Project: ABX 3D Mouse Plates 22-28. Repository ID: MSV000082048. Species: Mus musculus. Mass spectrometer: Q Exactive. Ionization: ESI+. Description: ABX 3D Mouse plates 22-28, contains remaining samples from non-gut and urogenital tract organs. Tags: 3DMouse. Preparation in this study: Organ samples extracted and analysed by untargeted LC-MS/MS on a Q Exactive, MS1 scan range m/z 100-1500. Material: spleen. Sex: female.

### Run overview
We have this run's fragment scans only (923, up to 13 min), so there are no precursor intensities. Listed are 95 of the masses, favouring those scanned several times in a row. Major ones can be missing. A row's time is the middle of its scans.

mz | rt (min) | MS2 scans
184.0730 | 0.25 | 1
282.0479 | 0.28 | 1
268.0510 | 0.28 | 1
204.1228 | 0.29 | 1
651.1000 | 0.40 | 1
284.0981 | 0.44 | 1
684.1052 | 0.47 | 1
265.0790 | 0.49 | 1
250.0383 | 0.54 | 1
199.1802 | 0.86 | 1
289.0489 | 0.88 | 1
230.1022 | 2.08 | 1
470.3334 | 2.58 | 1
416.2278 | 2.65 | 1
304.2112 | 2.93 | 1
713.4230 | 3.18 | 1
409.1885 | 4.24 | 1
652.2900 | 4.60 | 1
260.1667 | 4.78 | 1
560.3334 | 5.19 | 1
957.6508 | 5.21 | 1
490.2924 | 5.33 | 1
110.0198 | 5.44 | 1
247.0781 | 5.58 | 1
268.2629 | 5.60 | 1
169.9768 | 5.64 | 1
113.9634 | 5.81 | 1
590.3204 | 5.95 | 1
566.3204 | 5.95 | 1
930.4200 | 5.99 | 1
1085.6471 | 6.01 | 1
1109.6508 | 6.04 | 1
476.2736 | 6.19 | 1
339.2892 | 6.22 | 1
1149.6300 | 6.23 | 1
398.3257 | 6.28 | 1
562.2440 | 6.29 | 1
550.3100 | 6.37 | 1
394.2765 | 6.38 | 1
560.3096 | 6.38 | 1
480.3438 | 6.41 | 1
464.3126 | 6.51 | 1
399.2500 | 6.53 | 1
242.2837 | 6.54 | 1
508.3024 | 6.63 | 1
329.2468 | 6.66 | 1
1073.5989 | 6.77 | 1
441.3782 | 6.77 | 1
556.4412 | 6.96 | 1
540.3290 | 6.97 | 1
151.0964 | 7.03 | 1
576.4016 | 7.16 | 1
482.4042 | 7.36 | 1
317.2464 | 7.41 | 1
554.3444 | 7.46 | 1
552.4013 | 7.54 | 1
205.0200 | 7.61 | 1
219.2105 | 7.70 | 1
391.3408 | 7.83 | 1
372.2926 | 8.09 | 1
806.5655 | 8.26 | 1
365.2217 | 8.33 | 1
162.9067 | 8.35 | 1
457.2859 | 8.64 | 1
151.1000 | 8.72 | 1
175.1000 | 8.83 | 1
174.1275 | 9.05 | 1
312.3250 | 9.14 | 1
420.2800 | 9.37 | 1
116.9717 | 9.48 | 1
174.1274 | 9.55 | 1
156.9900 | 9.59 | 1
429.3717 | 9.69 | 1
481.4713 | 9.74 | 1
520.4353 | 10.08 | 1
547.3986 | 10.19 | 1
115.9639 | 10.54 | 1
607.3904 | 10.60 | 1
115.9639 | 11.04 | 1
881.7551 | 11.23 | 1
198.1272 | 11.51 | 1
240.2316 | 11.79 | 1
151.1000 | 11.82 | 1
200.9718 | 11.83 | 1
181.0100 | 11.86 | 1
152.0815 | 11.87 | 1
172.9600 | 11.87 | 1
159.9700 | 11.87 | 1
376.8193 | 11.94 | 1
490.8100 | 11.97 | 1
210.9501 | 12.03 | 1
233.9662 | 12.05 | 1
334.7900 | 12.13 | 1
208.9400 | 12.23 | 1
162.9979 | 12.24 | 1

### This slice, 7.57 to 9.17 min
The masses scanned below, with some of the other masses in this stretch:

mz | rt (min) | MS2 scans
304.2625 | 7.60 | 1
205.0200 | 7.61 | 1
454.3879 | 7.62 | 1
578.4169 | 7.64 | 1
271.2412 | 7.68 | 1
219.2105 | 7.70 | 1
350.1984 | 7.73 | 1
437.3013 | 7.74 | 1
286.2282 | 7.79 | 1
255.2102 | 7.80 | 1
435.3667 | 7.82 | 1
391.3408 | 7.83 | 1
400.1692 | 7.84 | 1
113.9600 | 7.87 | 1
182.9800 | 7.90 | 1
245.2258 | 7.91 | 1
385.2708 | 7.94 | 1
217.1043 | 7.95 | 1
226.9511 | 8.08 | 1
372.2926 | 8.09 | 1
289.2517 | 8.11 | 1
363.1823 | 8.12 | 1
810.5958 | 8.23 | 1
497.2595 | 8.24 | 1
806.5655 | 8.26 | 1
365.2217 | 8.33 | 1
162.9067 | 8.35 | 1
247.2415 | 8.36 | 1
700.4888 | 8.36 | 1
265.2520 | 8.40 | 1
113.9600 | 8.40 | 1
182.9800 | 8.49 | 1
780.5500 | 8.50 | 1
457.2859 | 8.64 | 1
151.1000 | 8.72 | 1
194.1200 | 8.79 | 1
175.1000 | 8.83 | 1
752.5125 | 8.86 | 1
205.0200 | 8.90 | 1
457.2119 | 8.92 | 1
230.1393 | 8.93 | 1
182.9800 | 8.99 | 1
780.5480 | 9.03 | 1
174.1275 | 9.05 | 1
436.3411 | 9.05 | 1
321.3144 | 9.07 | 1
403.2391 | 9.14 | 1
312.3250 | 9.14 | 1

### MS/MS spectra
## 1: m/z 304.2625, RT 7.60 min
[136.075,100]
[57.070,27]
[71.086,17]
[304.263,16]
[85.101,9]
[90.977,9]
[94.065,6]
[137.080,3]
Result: Composition C20H34NO+; not identified further. (p = 0.99).
Annotated peaks:
57.070: C4H9+
71.086: C5H11+
85.101: C6H13+
94.065: C6H8N+
136.075: C8H10NO+
304.263: C20H34NO+ precursor
Chance of each structure for C20H33NO [M+H]+:
N-(4-dodecylphenyl)acetamide, CCCCCCCCCCCCc1ccc(NC(C)=O)cc1 0.10
other 0.90

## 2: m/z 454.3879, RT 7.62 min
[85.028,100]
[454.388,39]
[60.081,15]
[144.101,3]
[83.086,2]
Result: Fragments are those of a acylcarnitine. Mass fits CAR 20:1, C27H51NO4, as [M+H]+.
Annotated peaks:
60.081: C3H10N+
85.028: C4H5O2+
454.388: C27H52NO4+ precursor

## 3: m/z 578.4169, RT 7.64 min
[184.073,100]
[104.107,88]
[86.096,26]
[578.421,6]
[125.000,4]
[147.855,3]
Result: Level 3: LPC 22:1 | C30H60NO7P | [M+H]+.
Annotated peaks:
86.096: C5H12N+
104.107: C5H14NO+
125.000: C2H6O4P+
184.073: C5H15NO4P+
578.421: C30H61NO7P+ precursor

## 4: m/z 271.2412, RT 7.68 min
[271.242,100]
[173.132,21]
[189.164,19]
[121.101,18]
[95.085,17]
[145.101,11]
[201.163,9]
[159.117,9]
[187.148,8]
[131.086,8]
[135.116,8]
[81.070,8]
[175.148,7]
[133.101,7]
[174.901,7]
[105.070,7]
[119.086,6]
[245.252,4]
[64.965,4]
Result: Composition C20H31+; not identified further. (p = 1.00).
Annotated peaks:
81.070: C6H9+
95.085: C7H11+
105.070: C8H9+
119.086: C9H11+
121.101: C9H13+
131.086: C10H11+
133.101: C10H13+
135.116: C10H15+
145.101: C11H13+
159.117: C12H15+
173.132: C13H17+
175.148: C13H19+
187.148: C14H19+
189.164: C14H21+
201.163: C15H21+
271.242: C20H31+ precursor

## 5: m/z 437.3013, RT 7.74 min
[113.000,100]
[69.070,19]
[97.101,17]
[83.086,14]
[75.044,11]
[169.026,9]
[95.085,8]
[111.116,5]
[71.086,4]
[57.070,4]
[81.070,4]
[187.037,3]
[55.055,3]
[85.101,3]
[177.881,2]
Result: Likely formula C22H45O6P ([M+H]+, ion C22H46O6P+). (p = 0.82). Class: Glycerophospholipids.
Annotated peaks:
57.070: C4H9+
69.070: C5H9+
71.086: C5H11+
75.044: C3H7O2+
81.070: C6H9+
83.086: C6H11+
95.085: C7H11+
97.101: C7H13+
111.116: C8H15+
113.000: CH6O4P+
169.026: C4H10O5P+
Chance of each structure for C22H45O6P [M+H]+:
CCCCCCCCC=CCCCCCCCCOCC(O)COP(=O)(O)OC (in silico) 0.18
other 0.82

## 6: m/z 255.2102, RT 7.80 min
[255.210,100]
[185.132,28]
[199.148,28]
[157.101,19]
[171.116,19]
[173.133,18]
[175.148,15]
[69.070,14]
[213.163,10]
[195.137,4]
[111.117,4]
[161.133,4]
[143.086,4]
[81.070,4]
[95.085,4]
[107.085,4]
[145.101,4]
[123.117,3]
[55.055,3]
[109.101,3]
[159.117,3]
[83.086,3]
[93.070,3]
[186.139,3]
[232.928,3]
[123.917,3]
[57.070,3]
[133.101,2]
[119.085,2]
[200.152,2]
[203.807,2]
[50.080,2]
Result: Composition C19H27+; not identified further. (p = 0.99).
Annotated peaks:
55.055: C4H7+
57.070: C4H9+
69.070: C5H9+
81.070: C6H9+
83.086: C6H11+
93.070: C7H9+
95.085: C7H11+
107.085: C8H11+
109.101: C8H13+
111.117: C8H15+
119.085: C9H11+
123.117: C9H15+
133.101: C10H13+
143.086: C11H11+
145.101: C11H13+
157.101: C12H13+
159.117: C12H15+
161.133: C12H17+
171.116: C13H15+
173.133: C13H17+
175.148: C13H19+
185.132: C14H17+
199.148: C15H19+
213.163: C16H21+
255.210: C19H27+ precursor

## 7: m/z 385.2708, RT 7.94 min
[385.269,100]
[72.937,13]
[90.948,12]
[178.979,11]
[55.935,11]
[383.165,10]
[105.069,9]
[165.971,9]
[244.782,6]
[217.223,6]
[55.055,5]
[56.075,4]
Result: Tentative composition C18H42O6P+. May be an in-source fragment.

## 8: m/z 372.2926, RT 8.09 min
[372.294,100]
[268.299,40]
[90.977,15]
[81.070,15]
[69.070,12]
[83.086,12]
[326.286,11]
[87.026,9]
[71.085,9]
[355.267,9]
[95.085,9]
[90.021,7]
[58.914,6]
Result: Likely formula C21H41NO2S ([M+H]+, ion C21H42NO2S+). (p = 0.80).
Annotated peaks:
69.070: C5H9+
71.085: C5H11+
81.070: C6H9+
83.086: C6H11+
87.026: C4H7S+
95.085: C7H11+
268.299: C18H38N+
355.267: C21H39O2S+
372.294: C21H42NO2S+ precursor
Chance of each structure for C21H41NO2S [M+H]+:
CCCCCCCCCCCCCCCCCC1NC(C(=O)O)CS1 (in silico) 0.18
2-(octadec-9-enylamino)-3-sulfanylpropanoic acid, CCCCCCCCC=CCCCCCCCCNC(CS)C(=O)O 0.05
other 0.77

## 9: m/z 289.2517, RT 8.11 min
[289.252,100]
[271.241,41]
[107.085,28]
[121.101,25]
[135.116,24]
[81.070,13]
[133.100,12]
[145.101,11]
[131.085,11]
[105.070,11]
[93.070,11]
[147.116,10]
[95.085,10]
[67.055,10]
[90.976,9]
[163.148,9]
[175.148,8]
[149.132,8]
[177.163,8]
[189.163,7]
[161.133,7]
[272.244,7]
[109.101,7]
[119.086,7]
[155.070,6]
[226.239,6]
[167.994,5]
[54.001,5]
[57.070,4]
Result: Composition C20H33O+; not identified further. (p = 1.00). Class: Fatty Acyls.
Annotated peaks:
57.070: C4H9+
67.055: C5H7+
81.070: C6H9+
93.070: C7H9+
95.085: C7H11+
105.070: C8H9+
107.085: C8H11+
109.101: C8H13+
119.086: C9H11+
121.101: C9H13+
131.085: C10H11+
133.100: C10H13+
135.116: C10H15+
145.101: C11H13+
147.116: C11H15+
149.132: C11H17+
161.133: C12H17+
163.148: C12H19+
175.148: C13H19+
177.163: C13H21+
189.163: C14H21+
271.241: C20H31+
289.252: C20H33O+ precursor

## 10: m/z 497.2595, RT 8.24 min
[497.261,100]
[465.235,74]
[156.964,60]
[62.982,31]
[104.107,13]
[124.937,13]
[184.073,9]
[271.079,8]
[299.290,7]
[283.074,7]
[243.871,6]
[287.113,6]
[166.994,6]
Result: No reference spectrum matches. No formula scored well. Neutral losses: CH4O to 465.235. Fragments with one fitting formula: 104.107 C5H14NO+. Possible markers: 104.107 (choline).

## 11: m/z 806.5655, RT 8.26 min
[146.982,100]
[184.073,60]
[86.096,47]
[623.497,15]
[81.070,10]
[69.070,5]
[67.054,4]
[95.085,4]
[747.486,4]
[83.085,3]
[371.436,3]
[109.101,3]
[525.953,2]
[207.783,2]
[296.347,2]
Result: Tentative composition C44H82NNaO8P+. (p = 0.60). Class: Glycerophospholipids.
Annotated peaks:
67.054: C5H7+
69.070: C5H9+
81.070: C6H9+
86.096: C5H12N+
146.982: C2H5NaO4P+

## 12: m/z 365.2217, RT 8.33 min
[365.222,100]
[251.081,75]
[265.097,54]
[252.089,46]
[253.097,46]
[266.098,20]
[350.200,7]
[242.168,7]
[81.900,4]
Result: Likely formula C23H28N2O2 ([M+H]+, ion C23H29N2O2+). (p = 0.99). Class: Anthracenes.
Annotated peaks:
251.081: C15H11N2O2+
252.089: C15H12N2O2+•
253.097: C15H13N2O2+
265.097: C16H13N2O2+
365.222: C23H29N2O2+ precursor
Chance of each structure for C23H28N2O2 [M+H]+:
1-(methylamino)-4-(octylamino)anthracene-9,10-dione, CCCCCCCCNc1ccc(NC)c2c1C(=O)c1ccccc1C2=O 0.47
1-(2-ethylhexylamino)-4-(methylamino)anthracene-9,10-dione, CCCCC(CC)CNc1ccc(NC)c2c1C(=O)c1ccccc1C2=O 0.18
other 0.35

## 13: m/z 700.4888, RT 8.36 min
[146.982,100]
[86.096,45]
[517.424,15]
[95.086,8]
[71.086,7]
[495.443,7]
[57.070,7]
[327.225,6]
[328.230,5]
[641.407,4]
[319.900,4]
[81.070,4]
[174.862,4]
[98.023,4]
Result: Lipid PC 28:0 (C36H72NO8P, [M+Na]+); chains and positions are not fixed. (p = 0.93).
Annotated peaks:
57.070: C4H9+
71.086: C5H11+
81.070: C6H9+
86.096: C5H12N+
95.086: C7H11+
146.982: C2H5NaO4P+

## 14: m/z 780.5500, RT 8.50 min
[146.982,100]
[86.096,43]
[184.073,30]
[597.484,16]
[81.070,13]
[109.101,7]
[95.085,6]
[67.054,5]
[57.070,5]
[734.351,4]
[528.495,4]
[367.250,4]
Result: Likely formula C42H80NO8P ([M+Na]+, ion C42H80NNaO8P+). (p = 0.95). Class: Glycerophospholipids.
Annotated peaks:
57.070: C4H9+
67.054: C5H7+
81.070: C6H9+
86.096: C5H12N+
95.085: C7H11+
109.101: C8H13+
146.982: C2H5NaO4P+

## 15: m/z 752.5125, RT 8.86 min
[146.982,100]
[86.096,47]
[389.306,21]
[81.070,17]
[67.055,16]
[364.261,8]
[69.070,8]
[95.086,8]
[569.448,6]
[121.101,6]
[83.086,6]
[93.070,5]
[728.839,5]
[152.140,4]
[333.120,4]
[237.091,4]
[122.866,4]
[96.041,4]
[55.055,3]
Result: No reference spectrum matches. No formula scored well. Fragments with one fitting formula: 121.101 C9H13+, 95.086 C7H11+, 93.070 C7H9+, 86.096 C5H12N+, 83.086 C6H11+, 81.070 C6H9+, 69.070 C5H9+, 67.055 C5H7+. Possible markers: 86.096 (leucine or isoleucine immonium).

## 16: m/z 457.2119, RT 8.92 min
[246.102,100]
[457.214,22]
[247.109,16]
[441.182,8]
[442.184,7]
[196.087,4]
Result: [M+H]+ of C29H24N6; best candidate, uncertain: Sudan Black B, CC1(C)Nc2cccc3c(N=Nc4ccc(N=Nc5ccccc5)c5ccccc45)ccc(c23)N1. (p = 0.68).
Annotated peaks:
246.102: C16H12N3+
247.109: C16H13N3+•
441.182: C28H21N6+
457.214: C29H25N6+ precursor
Chance of each structure for C29H24N6 [M+H]+:
Sudan Black B, CC1(C)Nc2cccc3c(N=Nc4ccc(N=Nc5ccccc5)c5ccccc45)ccc(c23)N1 0.68
CC1(C)Nc2cccc3ccc(N=Nc4ccc(N=Nc5ccccc5)c5ccccc45)c(c23)N1 0.08
other 0.24

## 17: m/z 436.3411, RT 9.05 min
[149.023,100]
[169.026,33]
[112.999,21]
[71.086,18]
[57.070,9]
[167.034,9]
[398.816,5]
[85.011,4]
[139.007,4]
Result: Likely formula C26H42O4 ([M+NH4]+, ion C26H46NO4+). (p = 0.92). Class: Benzene and substituted derivatives. This scan alone may not settle the call.
Annotated peaks:
57.070: C4H9+
71.086: C5H11+
149.023: C8H5O3+
167.034: C8H7O4+

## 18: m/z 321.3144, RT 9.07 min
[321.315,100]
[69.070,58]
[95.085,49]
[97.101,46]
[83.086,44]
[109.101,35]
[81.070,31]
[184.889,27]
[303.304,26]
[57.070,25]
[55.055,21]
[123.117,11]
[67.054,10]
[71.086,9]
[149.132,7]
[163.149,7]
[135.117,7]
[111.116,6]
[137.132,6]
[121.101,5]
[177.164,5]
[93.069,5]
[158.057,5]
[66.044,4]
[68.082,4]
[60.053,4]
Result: Composition C22H41O+; not identified further. (p = 1.00). Class: Fatty Acyls.
Annotated peaks:
55.055: C4H7+
57.070: C4H9+
67.054: C5H7+
69.070: C5H9+
71.086: C5H11+
81.070: C6H9+
83.086: C6H11+
93.069: C7H9+
95.085: C7H11+
97.101: C7H13+
109.101: C8H13+
111.116: C8H15+
121.101: C9H13+
123.117: C9H15+
135.117: C10H15+
137.132: C10H17+
149.132: C11H17+
163.149: C12H19+
177.164: C13H21+
303.304: C22H39+
321.315: C22H41O+ precursor

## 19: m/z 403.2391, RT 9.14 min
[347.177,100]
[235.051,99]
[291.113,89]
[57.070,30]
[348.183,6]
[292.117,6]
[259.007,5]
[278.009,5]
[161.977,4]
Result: Likely formula C24H35O3P ([M+H]+, ion C24H36O3P+). (p = 0.97). Class: Benzene and substituted derivatives.
Annotated peaks:
57.070: C4H9+
235.051: C12H12O3P+
291.113: C16H20O3P+
347.177: C20H28O3P+
Chance of each structure for C24H35O3P [M+H]+:
CC(C)(C)c1ccc(OP(O)Oc2ccc(C(C)(C)C)cc2C(C)(C)C)cc1 0.12
CC(C)(C)c1ccc(OP(O)Oc2ccccc2C(C)(C)C)c(C(C)(C)C)c1 0.09
CCCCOP(Oc1ccc(C(C)(C)C)cc1)Oc1ccc(C(C)(C)C)cc1 (in silico) 0.04
other 0.75

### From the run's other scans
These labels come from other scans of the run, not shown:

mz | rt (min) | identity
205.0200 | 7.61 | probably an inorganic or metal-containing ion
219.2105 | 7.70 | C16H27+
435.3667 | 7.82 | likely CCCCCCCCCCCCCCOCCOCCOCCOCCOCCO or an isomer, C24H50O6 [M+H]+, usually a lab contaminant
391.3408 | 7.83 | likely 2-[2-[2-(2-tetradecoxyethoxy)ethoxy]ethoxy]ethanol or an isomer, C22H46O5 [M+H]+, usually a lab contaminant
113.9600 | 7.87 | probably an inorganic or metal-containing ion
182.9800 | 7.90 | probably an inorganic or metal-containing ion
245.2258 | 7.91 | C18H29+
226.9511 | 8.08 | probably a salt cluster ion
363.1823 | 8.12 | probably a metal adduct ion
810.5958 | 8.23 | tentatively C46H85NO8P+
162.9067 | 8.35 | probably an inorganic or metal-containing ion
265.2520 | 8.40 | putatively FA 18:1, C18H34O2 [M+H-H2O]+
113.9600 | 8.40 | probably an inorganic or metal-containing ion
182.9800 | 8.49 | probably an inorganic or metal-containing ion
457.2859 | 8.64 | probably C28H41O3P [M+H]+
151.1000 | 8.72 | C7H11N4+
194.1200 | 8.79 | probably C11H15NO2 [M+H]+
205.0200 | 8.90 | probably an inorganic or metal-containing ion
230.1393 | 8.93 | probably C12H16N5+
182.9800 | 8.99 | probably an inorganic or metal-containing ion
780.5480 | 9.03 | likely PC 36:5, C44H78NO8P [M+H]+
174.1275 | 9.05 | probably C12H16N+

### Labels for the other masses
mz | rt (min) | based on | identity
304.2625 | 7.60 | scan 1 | C20H34NO+
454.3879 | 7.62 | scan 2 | CAR 20:1, C27H51NO4 [M+H]+
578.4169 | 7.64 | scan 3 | LPC 22:1, C30H60NO7P [M+H]+
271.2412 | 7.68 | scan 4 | C20H31+
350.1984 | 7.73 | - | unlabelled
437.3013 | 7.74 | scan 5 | probably C22H45O6P [M+H]+
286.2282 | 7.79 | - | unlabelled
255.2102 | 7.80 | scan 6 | C19H27+
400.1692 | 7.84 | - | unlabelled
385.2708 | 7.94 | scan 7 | tentatively C18H42O6P+
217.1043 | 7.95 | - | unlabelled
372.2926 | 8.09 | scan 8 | probably C21H41NO2S [M+H]+
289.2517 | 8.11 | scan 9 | C20H33O+
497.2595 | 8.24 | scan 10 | unlabelled
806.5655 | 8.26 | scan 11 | tentatively C44H82NNaO8P+
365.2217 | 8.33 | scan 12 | probably C23H28N2O2 [M+H]+
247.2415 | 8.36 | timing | probably [M+H-2H2O]+ of the molecule that gives 265.2520 (putatively FA 18:1)
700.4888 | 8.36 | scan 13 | PC 28:0, C36H72NO8P [M+Na]+
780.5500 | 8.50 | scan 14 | probably C42H80NO8P [M+Na]+
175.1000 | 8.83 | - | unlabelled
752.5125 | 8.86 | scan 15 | unlabelled
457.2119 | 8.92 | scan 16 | tentatively Sudan Black B, C29H24N6 [M+H]+, usually a lab contaminant
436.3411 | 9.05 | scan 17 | probably C26H42O4 [M+NH4]+
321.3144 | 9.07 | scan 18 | C22H41O+
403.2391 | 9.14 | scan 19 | probably C24H35O3P [M+H]+
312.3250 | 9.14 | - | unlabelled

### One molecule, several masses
- At 8.40 min, 2 masses probably come from one molecule, putatively FA 18:1 (C18H34O2): 265.2520 [M+H-H2O]+ and 247.2415 [M+H-2H2O]+.